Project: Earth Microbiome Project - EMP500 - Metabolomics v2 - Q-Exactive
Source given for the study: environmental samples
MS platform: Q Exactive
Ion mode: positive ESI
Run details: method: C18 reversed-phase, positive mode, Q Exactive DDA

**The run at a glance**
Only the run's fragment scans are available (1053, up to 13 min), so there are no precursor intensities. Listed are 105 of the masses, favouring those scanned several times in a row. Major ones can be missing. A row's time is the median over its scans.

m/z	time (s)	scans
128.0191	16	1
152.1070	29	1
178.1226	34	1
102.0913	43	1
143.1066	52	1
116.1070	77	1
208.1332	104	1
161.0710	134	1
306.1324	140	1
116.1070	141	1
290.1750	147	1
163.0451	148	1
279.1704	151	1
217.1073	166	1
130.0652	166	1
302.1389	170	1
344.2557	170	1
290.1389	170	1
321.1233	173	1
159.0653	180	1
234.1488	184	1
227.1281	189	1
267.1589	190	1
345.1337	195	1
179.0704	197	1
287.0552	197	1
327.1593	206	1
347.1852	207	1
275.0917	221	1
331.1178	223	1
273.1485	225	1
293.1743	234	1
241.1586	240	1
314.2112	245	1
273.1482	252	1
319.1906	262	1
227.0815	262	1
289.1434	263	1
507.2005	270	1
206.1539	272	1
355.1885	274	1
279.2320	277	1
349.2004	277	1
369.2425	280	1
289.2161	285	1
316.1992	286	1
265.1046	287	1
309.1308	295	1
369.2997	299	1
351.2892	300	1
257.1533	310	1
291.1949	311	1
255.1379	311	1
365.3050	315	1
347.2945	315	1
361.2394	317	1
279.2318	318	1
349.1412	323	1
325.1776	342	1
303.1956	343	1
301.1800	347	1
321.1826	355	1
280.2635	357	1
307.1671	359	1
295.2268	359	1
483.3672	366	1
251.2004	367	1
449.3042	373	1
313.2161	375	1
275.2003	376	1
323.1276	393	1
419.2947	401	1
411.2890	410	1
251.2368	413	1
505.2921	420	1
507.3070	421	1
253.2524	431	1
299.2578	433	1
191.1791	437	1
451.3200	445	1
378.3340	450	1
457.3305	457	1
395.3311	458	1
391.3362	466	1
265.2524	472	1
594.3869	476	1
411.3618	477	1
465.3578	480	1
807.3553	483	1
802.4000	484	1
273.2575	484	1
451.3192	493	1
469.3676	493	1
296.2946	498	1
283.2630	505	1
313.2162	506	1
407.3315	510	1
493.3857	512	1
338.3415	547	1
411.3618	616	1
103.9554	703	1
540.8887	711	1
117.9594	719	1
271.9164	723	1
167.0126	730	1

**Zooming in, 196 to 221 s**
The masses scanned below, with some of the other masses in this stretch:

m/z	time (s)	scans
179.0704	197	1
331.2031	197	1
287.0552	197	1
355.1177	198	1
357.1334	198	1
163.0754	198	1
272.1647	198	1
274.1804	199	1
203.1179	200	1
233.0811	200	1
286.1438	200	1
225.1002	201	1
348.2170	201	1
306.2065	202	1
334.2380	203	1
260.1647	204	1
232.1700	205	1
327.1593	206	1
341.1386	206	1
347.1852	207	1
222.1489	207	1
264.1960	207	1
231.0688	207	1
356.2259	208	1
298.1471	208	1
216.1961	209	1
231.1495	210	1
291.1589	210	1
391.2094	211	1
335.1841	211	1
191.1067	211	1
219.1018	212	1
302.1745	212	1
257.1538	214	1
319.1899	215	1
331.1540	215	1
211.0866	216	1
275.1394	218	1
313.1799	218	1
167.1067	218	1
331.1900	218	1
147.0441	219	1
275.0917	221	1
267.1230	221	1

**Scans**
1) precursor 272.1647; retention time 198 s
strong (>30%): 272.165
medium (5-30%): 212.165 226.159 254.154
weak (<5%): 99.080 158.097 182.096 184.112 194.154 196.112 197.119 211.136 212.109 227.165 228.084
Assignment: Ion C17H22NO2+, likely [M+H]+ of C17H21NO2; structure open.
Candidates for C17H21NO2 [M+H]+, with the chance of each: CCC1(CC(=O)O)CCCc2c1n(C)c1ccccc21: 0.22 | CCc1cccc2c3c([nH]c12)C(CC)(CC(=O)O)CC3: 0.14 | CCc1cccc2c3c([nH]c12)C(CC)(C(=O)O)CCC3 (in silico): 0.03 | something else: 0.61

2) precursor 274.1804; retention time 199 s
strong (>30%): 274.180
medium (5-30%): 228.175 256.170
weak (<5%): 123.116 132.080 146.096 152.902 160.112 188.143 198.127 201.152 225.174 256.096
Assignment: Ion C17H24NO2+, likely [M+H]+ of C17H23NO2; structure open.
Candidates for C17H23NO2 [M+H]+, with the chance of each: CCC1C2CCCCn3ccc(c32)C2C(C)C(=O)OC12: 0.11 | something else: 0.89

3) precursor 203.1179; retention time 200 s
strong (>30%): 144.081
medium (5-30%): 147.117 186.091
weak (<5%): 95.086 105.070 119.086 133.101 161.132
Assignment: Ion C12H15N2O+, likely [M+H]+ of C12H14N2O; structure open. Likely class: Indoles and derivatives.
Candidates for C12H14N2O [M+H]+, with the chance of each: N-Acetyltryptamine, CC(=O)NCCc1c[nH]c2ccccc12: 0.19 | something else: 0.81

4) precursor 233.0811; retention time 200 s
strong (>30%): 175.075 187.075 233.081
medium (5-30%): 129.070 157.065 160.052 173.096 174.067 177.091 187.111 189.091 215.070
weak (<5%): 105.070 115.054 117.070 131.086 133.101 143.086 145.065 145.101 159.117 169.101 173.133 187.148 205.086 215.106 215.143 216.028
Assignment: Ion formula C13H13O4+; adduct and structure open.

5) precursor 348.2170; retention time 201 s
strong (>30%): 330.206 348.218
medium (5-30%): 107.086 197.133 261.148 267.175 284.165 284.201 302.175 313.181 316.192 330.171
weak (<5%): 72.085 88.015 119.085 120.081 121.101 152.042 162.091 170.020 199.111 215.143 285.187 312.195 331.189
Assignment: Ion formula C20H30NO4+; adduct and structure open.
Candidates for C20H29NO4 [M+H]+, with the chance of each: CC1(C(=O)O)CCCC2(C)C1CCC1(C)C3=C(CCC12)C(O)=NC3O: 0.19 | CC12CCC3C(CCC45OC4C(O)=C(C(N)=O)CC35C)C1CCC2O: 0.04 | something else: 0.77

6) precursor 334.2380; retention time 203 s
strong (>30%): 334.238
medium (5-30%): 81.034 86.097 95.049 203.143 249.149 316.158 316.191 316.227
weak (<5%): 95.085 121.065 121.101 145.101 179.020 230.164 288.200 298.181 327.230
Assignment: Ion formula probably C20H32NO3+.

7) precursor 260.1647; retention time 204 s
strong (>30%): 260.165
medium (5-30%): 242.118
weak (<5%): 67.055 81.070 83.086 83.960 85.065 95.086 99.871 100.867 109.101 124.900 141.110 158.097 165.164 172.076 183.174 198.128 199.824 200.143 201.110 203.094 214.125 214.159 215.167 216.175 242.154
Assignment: Ion formula probably C16H22NO2+.

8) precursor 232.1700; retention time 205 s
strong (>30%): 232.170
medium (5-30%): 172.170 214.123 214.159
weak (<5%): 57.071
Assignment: Ion formula C15H22NO+; adduct and structure open. This scan alone may not settle the call.

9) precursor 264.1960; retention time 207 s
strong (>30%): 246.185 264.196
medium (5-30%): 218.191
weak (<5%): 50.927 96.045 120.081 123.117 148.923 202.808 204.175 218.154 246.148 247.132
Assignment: Ion C16H26NO2+, likely [M+H]+ of C16H25NO2; structure open.
Candidates for C16H25NO2 [M+H]+, with the chance of each: 11-pyridin-4-ylundecanoic acid, O=C(O)CCCCCCCCCCc1ccncc1: 0.10 | 11-pyridin-2-ylundecanoic acid, O=C(O)CCCCCCCCCCc1ccccn1: 0.09 | something else: 0.81

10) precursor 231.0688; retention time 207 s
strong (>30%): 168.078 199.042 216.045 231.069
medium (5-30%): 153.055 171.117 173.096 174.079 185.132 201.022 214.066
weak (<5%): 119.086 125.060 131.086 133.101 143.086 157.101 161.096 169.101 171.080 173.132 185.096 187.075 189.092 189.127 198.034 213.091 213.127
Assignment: Ion C10H15O4S+, likely [M+H]+ of C10H14O4S; structure open.
Candidates for C10H14O4S [M+H]+, with the chance of each: 1,2,3-trimethoxy-5-methylsulfinylbenzene, COc1cc(S(C)=O)cc(OC)c1OC: 0.14 | COc1cc(OC)c([S+](C)[O-])cc1OC (in silico): 0.09 | COc1cc([S+](C)[O-])c(C)c(O)c1OC (in silico): 0.03 | something else: 0.74

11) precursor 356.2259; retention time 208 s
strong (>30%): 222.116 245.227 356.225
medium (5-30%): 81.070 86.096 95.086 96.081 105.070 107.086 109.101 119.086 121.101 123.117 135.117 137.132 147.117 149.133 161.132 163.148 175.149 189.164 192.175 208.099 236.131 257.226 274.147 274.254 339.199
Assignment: Tentative formulas, best first: C19H34NO3S+, score 0.27. Neutral losses: NH3 to 339.199. Small ions: 163.148 C12H19+, 149.133 C11H17+, 135.117 C10H15+, 123.117 C9H15+, 109.101 C8H13+.

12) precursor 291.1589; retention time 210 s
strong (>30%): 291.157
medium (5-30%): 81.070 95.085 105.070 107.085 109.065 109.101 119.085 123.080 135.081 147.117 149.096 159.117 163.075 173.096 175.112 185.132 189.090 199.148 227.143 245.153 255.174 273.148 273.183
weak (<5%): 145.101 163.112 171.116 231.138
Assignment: Ion formula probably C17H23O4+.

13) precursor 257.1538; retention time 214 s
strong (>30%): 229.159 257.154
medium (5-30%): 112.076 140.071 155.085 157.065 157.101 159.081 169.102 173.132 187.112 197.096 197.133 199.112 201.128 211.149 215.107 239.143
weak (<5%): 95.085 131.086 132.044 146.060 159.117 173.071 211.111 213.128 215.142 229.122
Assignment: Ion formula C17H21O2+; adduct and structure open.

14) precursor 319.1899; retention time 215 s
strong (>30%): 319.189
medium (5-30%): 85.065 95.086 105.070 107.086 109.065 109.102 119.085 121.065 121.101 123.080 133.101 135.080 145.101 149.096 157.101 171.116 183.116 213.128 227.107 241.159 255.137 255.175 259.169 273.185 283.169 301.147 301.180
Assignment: Ion formula C19H27O4+; adduct and structure open.

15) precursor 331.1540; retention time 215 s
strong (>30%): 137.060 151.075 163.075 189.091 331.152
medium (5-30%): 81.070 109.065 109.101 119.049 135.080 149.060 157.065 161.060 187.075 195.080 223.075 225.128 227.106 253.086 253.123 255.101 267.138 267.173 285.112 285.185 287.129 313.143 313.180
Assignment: Ion formula C19H23O5+; adduct and structure open.

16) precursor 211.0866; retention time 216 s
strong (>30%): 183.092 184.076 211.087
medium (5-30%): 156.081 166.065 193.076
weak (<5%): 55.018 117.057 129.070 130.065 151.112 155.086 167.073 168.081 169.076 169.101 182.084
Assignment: Formula only (level 4): C13H10N2O, [M+H]+.

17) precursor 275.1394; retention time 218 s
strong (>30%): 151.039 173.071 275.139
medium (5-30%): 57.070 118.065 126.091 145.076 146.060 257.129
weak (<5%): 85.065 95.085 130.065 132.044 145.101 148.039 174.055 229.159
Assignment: Tentative formulas, best first: C15H19N2O3+, score 0.86. If right, neutral C15H18N2O3, [M+H]+. Neutral losses: H2O to 257.129. Small ions: 145.076 C9H9N2+, 126.091 C7H12NO+, 118.065 C8H8N+.

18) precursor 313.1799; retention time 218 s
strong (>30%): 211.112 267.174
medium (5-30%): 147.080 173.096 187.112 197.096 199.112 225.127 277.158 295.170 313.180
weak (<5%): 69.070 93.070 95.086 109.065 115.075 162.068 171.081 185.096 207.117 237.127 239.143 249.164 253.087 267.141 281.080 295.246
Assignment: Ion formula C20H25O3+; adduct and structure open.

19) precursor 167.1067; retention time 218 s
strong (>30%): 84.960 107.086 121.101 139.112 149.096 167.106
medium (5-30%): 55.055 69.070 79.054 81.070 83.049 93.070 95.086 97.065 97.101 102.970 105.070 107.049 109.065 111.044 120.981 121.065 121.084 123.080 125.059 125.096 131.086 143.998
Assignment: Ion formula C10H15O2+; adduct and structure open.

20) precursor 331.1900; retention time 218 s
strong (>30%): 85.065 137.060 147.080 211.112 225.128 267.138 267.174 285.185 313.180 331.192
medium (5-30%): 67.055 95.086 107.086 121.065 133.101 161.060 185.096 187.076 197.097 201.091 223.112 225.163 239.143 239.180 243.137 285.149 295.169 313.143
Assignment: Ion formula C20H27O4+; adduct and structure open.

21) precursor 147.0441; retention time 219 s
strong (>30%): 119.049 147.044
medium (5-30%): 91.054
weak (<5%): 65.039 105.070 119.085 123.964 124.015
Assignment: Ion formula C9H7O2+; adduct and structure open.

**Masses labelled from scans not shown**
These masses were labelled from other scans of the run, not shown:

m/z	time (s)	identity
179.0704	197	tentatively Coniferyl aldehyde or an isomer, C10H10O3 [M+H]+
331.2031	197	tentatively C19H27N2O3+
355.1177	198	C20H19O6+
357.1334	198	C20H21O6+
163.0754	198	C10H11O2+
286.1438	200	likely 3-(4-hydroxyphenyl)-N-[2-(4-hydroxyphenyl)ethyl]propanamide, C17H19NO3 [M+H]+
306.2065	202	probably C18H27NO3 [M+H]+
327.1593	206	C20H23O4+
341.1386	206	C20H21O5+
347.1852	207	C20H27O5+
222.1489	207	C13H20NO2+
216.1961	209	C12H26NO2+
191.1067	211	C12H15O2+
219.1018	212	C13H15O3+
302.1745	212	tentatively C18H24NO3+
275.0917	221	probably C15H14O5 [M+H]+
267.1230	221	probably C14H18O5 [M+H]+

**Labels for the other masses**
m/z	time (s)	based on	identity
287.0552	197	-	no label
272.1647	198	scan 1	probably C17H21NO2 [M+H]+
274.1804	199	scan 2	probably C17H23NO2 [M+H]+
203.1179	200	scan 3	probably C12H14N2O [M+H]+
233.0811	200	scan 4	C13H13O4+
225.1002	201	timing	probably [M+Na]+ of the molecule that gives 203.1179 (C12H14N2O)
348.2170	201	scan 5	C20H30NO4+
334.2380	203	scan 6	tentatively C20H32NO3+
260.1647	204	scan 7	tentatively C16H22NO2+
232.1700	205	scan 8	probably C15H22NO+
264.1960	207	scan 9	probably C16H25NO2 [M+H]+
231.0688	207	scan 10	probably C10H14O4S [M+H]+
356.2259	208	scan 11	no label
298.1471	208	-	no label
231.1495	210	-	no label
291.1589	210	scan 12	tentatively C17H23O4+
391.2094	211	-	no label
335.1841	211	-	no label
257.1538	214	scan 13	C17H21O2+
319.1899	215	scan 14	C19H27O4+
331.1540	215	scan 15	C19H23O5+
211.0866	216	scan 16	probably C13H10N2O [M+H]+
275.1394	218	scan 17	no label
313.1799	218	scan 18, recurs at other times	C20H25O3+ (perhaps background, or a peak's tail)
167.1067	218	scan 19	C10H15O2+
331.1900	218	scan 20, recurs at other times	C20H27O4+ (perhaps background, or a peak's tail)
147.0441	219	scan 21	C9H7O2+

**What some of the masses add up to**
- At 200 s, 2 masses probably come from one molecule, C12H14N2O: 203.1179 [M+H]+ and 225.1002 [M+Na]+.